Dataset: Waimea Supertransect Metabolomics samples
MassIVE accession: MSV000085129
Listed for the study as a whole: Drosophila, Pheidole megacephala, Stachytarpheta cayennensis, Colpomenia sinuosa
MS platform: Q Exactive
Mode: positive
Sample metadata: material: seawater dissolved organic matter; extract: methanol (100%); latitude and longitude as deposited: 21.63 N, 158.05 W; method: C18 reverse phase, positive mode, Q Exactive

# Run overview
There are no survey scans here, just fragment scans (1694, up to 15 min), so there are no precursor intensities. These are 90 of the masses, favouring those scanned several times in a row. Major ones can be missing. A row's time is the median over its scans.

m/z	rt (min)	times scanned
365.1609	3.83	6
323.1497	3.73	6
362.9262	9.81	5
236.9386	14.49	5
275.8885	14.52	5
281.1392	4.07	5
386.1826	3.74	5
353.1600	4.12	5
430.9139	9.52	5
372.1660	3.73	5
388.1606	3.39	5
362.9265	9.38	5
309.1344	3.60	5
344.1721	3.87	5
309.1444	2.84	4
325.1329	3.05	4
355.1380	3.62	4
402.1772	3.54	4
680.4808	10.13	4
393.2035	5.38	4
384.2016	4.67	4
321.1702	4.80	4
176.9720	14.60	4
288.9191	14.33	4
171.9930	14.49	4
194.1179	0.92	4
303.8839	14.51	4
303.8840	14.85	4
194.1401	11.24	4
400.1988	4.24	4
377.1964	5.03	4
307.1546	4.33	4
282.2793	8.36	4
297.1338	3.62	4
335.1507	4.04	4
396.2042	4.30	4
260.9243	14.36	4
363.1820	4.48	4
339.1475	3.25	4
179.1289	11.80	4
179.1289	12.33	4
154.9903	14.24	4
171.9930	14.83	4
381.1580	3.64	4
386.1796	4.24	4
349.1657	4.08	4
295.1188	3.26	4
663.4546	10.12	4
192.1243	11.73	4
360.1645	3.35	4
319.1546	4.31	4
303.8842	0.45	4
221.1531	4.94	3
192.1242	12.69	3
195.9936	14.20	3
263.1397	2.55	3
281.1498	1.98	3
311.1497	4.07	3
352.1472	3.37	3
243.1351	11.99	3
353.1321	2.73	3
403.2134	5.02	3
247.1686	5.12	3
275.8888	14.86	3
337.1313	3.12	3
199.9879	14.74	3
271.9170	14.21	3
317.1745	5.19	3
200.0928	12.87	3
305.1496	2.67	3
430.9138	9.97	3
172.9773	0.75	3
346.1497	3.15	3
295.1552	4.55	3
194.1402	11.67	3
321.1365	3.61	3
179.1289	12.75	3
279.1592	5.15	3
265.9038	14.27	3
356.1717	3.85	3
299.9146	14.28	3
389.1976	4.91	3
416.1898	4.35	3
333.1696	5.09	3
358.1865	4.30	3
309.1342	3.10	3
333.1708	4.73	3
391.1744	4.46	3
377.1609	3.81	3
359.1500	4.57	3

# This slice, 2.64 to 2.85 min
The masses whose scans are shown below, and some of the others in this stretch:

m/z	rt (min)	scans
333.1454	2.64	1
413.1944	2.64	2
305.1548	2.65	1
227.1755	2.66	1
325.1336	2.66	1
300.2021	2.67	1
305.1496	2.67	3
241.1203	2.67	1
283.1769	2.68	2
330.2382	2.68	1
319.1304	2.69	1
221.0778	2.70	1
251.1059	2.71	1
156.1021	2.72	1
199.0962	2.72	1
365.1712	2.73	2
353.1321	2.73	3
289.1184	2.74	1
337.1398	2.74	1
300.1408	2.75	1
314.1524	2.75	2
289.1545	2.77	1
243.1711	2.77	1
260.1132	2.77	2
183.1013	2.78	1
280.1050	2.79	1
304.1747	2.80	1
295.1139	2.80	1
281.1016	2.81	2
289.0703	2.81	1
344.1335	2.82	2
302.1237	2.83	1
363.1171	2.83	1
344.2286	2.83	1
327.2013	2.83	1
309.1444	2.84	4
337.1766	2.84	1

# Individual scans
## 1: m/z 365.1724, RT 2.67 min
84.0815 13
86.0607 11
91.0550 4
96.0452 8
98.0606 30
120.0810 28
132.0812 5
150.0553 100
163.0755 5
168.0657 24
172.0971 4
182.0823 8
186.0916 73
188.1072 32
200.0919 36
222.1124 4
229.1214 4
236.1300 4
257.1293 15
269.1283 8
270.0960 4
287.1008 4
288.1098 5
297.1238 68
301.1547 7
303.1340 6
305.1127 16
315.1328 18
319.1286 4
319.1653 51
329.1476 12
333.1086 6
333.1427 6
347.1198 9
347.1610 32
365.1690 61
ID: Tentative formulas, best first: C18H25N2O6+ 0.58. Top candidate: [M+H]+ of C18H24N2O6. Under C18H25N2O6+: fragments: 347.1610 C18H23N2O5+, 319.1653 C17H23N2O4+, 319.1286 C16H19N2O5+, 303.1340 C16H19N2O4+, 301.1547 C17H21N2O3+, 297.1238 C17H17N2O3+, 269.1283 C16H17N2O2+, 257.1293 C15H17N2O2+, 236.1300 C13H18NO3+, 222.1124 C12H16NO3+, 200.0919 C9H14NO4+, 188.1072 C12H14NO+, 186.0916 C12H12NO+, 182.0823 C9H12NO3+, 172.0971 C8H14NO3+, 168.0657 C8H10NO3+, 163.0755 C10H11O2+, 150.0553 C8H8NO2+, 132.0812 C9H10N+, 120.0810 C8H10N+, 98.0606 C5H8NO+, 96.0452 C5H6NO+, 91.0550 C7H7+, 86.0607 C4H8NO+, 84.0815 C5H10N+. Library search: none.

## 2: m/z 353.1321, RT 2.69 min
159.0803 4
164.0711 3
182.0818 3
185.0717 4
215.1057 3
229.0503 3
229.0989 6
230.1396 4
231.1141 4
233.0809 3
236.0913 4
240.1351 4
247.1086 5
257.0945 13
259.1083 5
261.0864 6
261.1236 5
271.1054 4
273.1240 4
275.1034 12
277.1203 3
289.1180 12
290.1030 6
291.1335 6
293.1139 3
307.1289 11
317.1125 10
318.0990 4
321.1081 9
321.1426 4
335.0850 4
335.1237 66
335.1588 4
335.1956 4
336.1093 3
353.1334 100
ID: Mass differences fit H2O to 335.1237, 2 H2O to 317.1125, CH2O2 to 307.1289, CH2O2 + H2O to 289.1180. Tentative formulas, best first: C14H22N2NaO7+ 0.79. Top candidate: [M+Na]+ of C14H22N2O7. Under C14H22N2NaO7+: peaks explained: 335.1237 C14H20N2NaO6+, 321.1081 C13H18N2NaO6+, 307.1289 C13H20N2NaO5+, 293.1139 C14H17N2O5+, 291.1335 C13H20N2NaO4+, 289.1180 C13H18N2NaO4+, 277.1203 C14H17N2O4+, 275.1034 C14H15N2O4+, 261.0864 C11H14N2NaO4+, 259.1083 C14H15N2O3+, 257.0945 C14H13N2O3+, 247.1086 C13H15N2O3+, 236.0913 C10H15NNaO4+, 233.0809 C13H13O4+, 231.1141 C13H15N2O2+, 230.1396 C11H20NO4+, 229.0989 C13H13N2O2+, 229.0503 C13H9O4+, 215.1057 C12H16NaO2+, 185.0717 C11H9N2O+, 182.0818 C9H12NO3+, 164.0711 C9H10NO2+, 159.0803 C11H11O+. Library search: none.

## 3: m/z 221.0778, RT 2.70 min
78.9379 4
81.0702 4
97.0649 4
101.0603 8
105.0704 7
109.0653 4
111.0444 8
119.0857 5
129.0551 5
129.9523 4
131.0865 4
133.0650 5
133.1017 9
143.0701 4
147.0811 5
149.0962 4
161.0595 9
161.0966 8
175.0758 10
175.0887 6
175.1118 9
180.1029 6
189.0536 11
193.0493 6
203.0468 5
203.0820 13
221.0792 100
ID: The ion is C10H14NaO4+. Another ion of the same compound would help confirm this.
Peak assignments:
- 81.0702 C6H9+
- 97.0649 C6H9O+
- 101.0603 C5H9O2+
- 105.0704 C8H9+
- 109.0653 C7H9O+
- 111.0444 C6H7O2+
- 119.0857 C9H11+
- 129.0551 C6H9O3+ (loss of C4H5NaO)
- 133.0650 C9H9O+
- 143.0701 C7H11O3+ (loss of C3H3NaO)
- 147.0811 C10H11O+
- 161.0595 C10H9O2+
- 189.0536 C9H10NaO3+ (loss of CH4O)
- 221.0792 precursor

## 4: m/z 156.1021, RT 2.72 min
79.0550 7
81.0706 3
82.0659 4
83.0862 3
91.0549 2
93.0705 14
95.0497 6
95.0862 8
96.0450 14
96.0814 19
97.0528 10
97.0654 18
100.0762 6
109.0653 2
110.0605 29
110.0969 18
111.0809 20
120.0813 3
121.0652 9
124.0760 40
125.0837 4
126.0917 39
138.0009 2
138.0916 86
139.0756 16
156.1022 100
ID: Likely formula C8H13NO2 ([M+H]+, ion C8H14NO2+).
Peak assignments:
- 79.0550 C6H7+ (loss of C2H7NO2)
- 82.0659 C5H8N+ (loss of C3H6O2)
- 93.0705 C7H9+ (loss of CH5NO2)
- 95.0497 C6H7O+ (loss of C2H7NO)
- 95.0862 C7H11+ (loss of CH3NO2)
- 96.0450 C5H6NO+ (loss of C3H8O)
- 96.0814 C6H10N+ (loss of C2H4O2)
- 97.0654 C6H9O+ (loss of C2H5NO)
- 100.0762 C5H10NO+ (loss of C3H4O)
- 110.0605 C6H8NO+ (loss of C2H6O)
- 110.0969 C7H12N+ (loss of CH2O2)
- 111.0809 C7H11O+ (loss of CH3NO)
- 121.0652 C8H9O+ (loss of H2O + NH3)
- 124.0760 C7H10NO+ (loss of CH4O)
- 126.0917 C7H12NO+ (loss of CH2O)
- 138.0916 C8H12NO+ (loss of H2O)
- 139.0756 C8H11O2+ (loss of NH3)
- 156.1022 precursor

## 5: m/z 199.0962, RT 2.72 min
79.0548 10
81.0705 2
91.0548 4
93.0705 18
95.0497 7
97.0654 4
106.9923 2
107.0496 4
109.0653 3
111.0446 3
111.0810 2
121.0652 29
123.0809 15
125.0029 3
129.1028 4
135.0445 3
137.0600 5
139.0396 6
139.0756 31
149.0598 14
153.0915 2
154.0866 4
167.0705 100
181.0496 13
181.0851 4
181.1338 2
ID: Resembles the [M+H]+ spectrum of Methyl caffeate (COC(=O)C=Cc1ccc(O)c(O)c1, m/z 195.0652); the precursor differs by +H4. Ion C10H15O4+, neutral C10H14O4. The link is tentative.
Peak assignments:
- 79.0548 C6H7+
- 91.0548 C7H7+
- 93.0705 C7H9+
- 107.0496 C7H7O+ (loss of C3H8O3)
- 111.0810 C7H11O+ (loss of C3H4O3)
- 121.0652 C8H9O+ (loss of C2H6O3)
- 135.0445 C8H7O2+
- 139.0756 C8H11O2+ (loss of C2H4O2)
- 149.0598 C9H9O2+
- 167.0705 C9H11O3+ (loss of CH4O)

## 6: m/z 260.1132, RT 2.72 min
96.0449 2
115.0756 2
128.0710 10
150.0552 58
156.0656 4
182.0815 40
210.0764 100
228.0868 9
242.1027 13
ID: Likely formula C11H17NO6 ([M+H]+, ion C11H18NO6+). Class: Carboxylic acids and derivatives.
Peak assignments:
- 128.0710 C6H10NO2+
- 150.0552 C8H8NO2+
- 182.0815 C9H12NO3+ (loss of C2H6O3)
- 210.0764 C10H12NO4+
- 228.0868 C10H14NO5+ (loss of CH4O)
- 242.1027 C11H16NO5+ (loss of H2O)

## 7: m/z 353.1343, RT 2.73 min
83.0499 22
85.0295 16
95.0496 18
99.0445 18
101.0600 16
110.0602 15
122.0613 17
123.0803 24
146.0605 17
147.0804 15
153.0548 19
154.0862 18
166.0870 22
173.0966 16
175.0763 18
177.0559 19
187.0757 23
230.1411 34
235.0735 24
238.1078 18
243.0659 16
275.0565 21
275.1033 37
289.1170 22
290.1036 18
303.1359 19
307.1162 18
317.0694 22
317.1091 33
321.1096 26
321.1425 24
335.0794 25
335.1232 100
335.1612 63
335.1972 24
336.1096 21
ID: Mass differences fit NH3 to 336.1096, CH4O to 321.1096. Fragments with one fitting formula: 122.0613 C7H8NO+, 85.0295 C4H5O2+, 83.0499 C5H7O+. No formula scored well. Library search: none.

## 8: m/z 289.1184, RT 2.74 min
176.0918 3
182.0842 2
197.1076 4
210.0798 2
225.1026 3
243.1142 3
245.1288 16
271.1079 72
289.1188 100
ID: The ion is C15H17N2O4+.
Peak assignments:
- 197.1076 C13H13N2+ (loss of C2H4O4)
- 243.1142 C14H15N2O2+ (loss of CH2O2)
- 245.1288 C14H17N2O2+ (loss of CO2)
- 271.1079 C15H15N2O3+ (loss of H2O)
- 289.1188 precursor

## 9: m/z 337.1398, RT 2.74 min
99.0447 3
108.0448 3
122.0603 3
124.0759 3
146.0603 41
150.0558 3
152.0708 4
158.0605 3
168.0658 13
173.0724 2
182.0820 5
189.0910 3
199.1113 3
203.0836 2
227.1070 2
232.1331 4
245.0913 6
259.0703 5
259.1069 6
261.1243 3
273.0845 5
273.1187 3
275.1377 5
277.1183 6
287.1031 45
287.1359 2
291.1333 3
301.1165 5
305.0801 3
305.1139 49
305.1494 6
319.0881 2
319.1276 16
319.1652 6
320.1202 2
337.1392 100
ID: Likely formula C16H20N2O6 ([M+H]+, ion C16H21N2O6+).
Peak assignments:
- 99.0447 C5H7O2+
- 108.0448 C6H6NO+
- 122.0603 C7H8NO+
- 124.0759 C7H10NO+
- 146.0603 C9H8NO+
- 150.0558 C8H8NO2+
- 152.0708 C8H10NO2+
- 158.0605 C10H8NO+
- 168.0658 C8H10NO3+
- 173.0724 C10H9N2O+
- 182.0820 C9H12NO3+
- 189.0910 C12H13O2+
- 227.1070 C15H15O2+
- 232.1331 C14H18NO2+
- 245.0913 C10H15NO6+•
- 259.1069 C11H17NO6+•
- 261.1243 C14H17N2O3+ (loss of C2H4O3)
- 277.1183 C14H17N2O4+ (loss of C2H4O2)
- 287.1031 C15H15N2O4+
- 305.1139 C15H17N2O5+ (loss of CH4O)
- 337.1392 precursor

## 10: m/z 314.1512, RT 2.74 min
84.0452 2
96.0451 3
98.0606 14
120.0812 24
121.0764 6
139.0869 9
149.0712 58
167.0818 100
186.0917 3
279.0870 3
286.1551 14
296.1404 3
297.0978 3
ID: Tentative formulas, best first: C17H20N3O3+ 0.78. Top candidate: [M+H]+ of C17H19N3O3. Under C17H20N3O3+: assigned ions: 286.1551 C16H20N3O2+, 167.0818 C8H11N2O2+, 149.0712 C8H9N2O+, 139.0869 C7H11N2O+, 121.0764 C7H9N2+, 120.0812 C8H10N+, 98.0606 C5H8NO+. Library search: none.

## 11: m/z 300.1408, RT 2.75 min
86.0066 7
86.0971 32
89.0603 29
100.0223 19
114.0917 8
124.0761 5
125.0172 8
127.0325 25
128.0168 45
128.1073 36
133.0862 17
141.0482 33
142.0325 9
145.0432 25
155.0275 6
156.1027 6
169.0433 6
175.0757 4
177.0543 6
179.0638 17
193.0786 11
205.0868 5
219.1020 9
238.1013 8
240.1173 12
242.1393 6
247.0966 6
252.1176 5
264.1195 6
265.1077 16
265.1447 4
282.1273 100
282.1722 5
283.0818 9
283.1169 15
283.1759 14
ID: Fragments with one fitting formula: 156.1027 C8H14NO2+, 89.0603 C4H9O2+, 86.0971 C5H12N+. No formula scored well. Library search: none.

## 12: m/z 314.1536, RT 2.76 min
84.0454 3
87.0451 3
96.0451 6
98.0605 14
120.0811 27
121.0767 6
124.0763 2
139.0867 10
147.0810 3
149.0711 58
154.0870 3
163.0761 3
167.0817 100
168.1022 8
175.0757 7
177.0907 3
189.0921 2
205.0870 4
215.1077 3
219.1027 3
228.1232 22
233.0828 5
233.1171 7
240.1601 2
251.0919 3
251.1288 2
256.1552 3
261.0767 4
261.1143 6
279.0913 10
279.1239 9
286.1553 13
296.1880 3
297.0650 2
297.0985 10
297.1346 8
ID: Fragments with one fitting formula: 121.0767 C7H9N2+, 120.0811 C8H10N+, 96.0451 C5H6NO+. Tentative formulas, best first: C14H24N3O3S+ 0.26. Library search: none.

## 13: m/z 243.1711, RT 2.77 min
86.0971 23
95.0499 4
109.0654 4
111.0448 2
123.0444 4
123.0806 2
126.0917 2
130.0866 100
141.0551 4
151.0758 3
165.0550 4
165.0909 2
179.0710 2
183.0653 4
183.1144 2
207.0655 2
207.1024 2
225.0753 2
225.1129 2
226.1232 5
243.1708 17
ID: Likely formula C12H22N2O3 ([M+H]+, ion C12H23N2O3+). Class: Carboxylic acids and derivatives.
Peak assignments:
- 86.0971 C5H12N+
- 123.0444 C7H7O2+
- 130.0866 C6H12NO2+
- 243.1708 precursor

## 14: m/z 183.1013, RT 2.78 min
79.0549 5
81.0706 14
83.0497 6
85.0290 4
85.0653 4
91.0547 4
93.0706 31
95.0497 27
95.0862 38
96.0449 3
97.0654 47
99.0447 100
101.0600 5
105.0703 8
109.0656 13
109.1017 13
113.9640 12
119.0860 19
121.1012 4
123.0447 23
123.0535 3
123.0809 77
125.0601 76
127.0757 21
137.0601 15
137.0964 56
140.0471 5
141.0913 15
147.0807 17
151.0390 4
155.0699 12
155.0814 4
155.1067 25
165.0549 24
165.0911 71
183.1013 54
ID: The ion is C10H15O3+.
Peak assignments:
- 79.0549 C6H7+
- 81.0706 C6H9+
- 83.0497 C5H7O+
- 85.0290 C4H5O2+ (loss of C6H10O)
- 93.0706 C7H9+ (loss of C3H6O3)
- 95.0497 C6H7O+ (loss of C4H8O2)
- 95.0862 C7H11+ (loss of C3H4O3)
- 97.0654 C6H9O+ (loss of C4H6O2)
- 99.0447 C5H7O2+ (loss of C5H8O)
- 101.0600 C5H9O2+ (loss of C5H6O)
- 105.0703 C8H9+ (loss of C2H6O3)
- 109.0656 C7H9O+ (loss of C3H6O2)
- 109.1017 C8H13+ (loss of C2H2O3)
- 119.0860 C9H11+ (loss of CH2O2 + H2O)
- 123.0447 C7H7O2+ (loss of C3H8O)
- 123.0809 C8H11O+ (loss of C2H4O2)
- 125.0601 C7H9O2+ (loss of C3H6O)
- 127.0757 C7H11O2+ (loss of C3H4O)
- 137.0601 C8H9O2+ (loss of C2H6O)
- 137.0964 C9H13O+ (loss of CH2O2)
- 141.0913 C8H13O2+ (loss of C2H2O)
- 147.0807 C10H11O+ (loss of 2 H2O)
- 155.1067 C9H15O2+ (loss of CO)
- 165.0911 C10H13O2+ (loss of H2O)
- 183.1013 precursor

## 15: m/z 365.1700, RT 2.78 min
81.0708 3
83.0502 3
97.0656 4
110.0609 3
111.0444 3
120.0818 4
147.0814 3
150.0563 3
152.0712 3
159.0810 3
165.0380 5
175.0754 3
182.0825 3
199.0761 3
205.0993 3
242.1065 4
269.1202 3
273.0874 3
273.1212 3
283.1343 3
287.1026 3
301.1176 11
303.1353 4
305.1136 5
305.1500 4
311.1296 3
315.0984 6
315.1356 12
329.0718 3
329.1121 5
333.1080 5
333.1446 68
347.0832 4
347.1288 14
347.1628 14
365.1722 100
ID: The ion is C18H25N2O6+.
Peak assignments:
- 81.0708 C6H9+
- 97.0656 C6H9O+
- 110.0609 C6H8NO+
- 111.0444 C6H7O2+
- 120.0818 C8H10N+
- 147.0814 C10H11O+
- 150.0563 C8H8NO2+
- 152.0712 C8H10NO2+
- 159.0810 C11H11O+
- 175.0754 C11H11O2+
- 182.0825 C9H12NO3+
- 199.0761 C13H11O2+
- 287.1026 C15H15N2O4+
- 303.1353 C16H19N2O4+ (loss of C2H6O2)
- 305.1136 C15H17N2O5+ (loss of C3H8O)
- 305.1500 C16H21N2O4+ (loss of C2H4O2)
- 315.1356 C17H19N2O4+
- 333.1446 C17H21N2O5+ (loss of CH4O)
- 347.1628 C18H23N2O5+ (loss of H2O)
- 365.1722 precursor

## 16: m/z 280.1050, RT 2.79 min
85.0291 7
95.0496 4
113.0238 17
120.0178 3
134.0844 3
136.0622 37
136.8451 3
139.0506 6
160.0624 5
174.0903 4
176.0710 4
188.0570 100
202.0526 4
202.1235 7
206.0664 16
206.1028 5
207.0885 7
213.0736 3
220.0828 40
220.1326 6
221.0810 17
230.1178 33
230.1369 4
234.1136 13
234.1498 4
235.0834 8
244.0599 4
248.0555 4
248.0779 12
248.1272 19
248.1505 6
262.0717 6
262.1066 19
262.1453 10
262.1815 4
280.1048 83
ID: Likely formula C11H13N5O4 ([M+H]+, ion C11H14N5O4+).
Peak assignments:
- 85.0291 C4H5O2+
- 95.0496 C6H7O+
- 113.0238 C5H5O3+
- 136.0622 C5H6N5+
- 139.0506 C6H7N2O2+
- 160.0624 C7H6N5+
- 188.0570 C8H6N5O+ (loss of C3H8O3)
- 207.0885 C9H11N4O2+ (loss of C2H3NO2)
- 220.0828 C9H10N5O2+ (loss of C2H4O2)
- 221.0810 C10H11N3O3+•
- 235.0834 C10H11N4O3+ (loss of CH3NO)
- 248.0779 C10H10N5O3+ (loss of CH4O)
- 280.1048 precursor

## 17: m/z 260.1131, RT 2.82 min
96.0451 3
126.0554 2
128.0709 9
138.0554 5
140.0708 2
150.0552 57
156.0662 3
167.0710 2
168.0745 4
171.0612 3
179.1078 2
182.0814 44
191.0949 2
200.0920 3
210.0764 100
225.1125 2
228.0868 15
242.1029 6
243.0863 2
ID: The ion is C11H18NO6+. Class: Carboxylic acids and derivatives.
Peak assignments:
- 128.0709 C6H10NO2+
- 138.0554 C7H8NO2+
- 150.0552 C8H8NO2+
- 182.0814 C9H12NO3+ (loss of C2H6O3)
- 210.0764 C10H12NO4+
- 228.0868 C10H14NO5+ (loss of CH4O)
- 242.1029 C11H16NO5+ (loss of H2O)

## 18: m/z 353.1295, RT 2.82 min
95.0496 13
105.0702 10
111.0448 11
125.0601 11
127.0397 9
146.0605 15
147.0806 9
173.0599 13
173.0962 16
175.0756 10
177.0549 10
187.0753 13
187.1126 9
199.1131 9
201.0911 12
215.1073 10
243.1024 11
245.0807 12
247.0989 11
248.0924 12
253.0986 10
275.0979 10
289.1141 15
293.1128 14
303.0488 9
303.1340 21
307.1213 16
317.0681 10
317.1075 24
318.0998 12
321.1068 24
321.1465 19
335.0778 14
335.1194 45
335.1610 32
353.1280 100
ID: Reads as calcium adduct ion (CaC16H26N2O2Cl+). This scan alone may not settle the call.

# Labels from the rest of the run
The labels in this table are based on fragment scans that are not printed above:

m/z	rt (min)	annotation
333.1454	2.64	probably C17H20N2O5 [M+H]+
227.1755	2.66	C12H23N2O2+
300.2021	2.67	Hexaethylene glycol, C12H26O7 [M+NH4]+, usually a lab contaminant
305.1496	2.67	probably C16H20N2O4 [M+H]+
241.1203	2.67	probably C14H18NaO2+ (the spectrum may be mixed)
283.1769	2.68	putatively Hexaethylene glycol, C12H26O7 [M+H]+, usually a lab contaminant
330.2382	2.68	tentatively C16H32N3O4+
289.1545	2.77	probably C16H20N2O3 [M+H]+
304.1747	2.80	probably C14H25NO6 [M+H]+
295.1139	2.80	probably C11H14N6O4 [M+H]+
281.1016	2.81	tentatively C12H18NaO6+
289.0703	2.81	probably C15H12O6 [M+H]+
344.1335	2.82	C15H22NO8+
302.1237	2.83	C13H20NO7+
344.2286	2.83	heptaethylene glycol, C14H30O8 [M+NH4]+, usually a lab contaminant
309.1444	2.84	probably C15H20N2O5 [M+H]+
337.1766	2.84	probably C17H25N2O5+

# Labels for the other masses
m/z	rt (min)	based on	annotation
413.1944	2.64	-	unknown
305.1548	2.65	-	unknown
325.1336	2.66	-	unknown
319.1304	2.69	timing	probably [M+H-H2O]+ of the molecule that gives 337.1398 (C16H20N2O6)
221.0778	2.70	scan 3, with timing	probably [M+Na]+ of the molecule that gives 199.0962 (C10H14O4)
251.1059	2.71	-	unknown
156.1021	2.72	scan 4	probably C8H13NO2 [M+H]+
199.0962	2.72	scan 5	probably C10H14O4 [M+H]+
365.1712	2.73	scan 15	C18H25N2O6+
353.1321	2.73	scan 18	probably a calcium adduct ion
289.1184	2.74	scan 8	C15H17N2O4+
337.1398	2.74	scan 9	probably C16H20N2O6 [M+H]+
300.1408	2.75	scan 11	unknown
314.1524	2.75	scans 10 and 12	unknown
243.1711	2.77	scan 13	probably C12H22N2O3 [M+H]+
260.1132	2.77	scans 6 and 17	probably C11H17NO6 [M+H]+
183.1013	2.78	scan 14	C10H15O3+
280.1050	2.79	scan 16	probably C11H13N5O4 [M+H]+
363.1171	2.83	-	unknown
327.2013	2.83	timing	probably [M+H]+ of the molecule that gives 344.2286 (heptaethylene glycol), usually a lab contaminant

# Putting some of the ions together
- At 2.72 min, 2 masses probably come from one molecule, C10H14O4: 199.0962 [M+H]+ and 221.0778 [M+Na]+.
- At 2.74 min, 2 masses probably come from one molecule, C16H20N2O6: 337.1398 [M+H]+ and 319.1304 [M+H-H2O]+.
- At 2.83 min, 2 masses probably come from one molecule, heptaethylene glycol (C14H30O8), usually a lab contaminant: 344.2286 [M+NH4]+ and 327.2013 [M+H]+.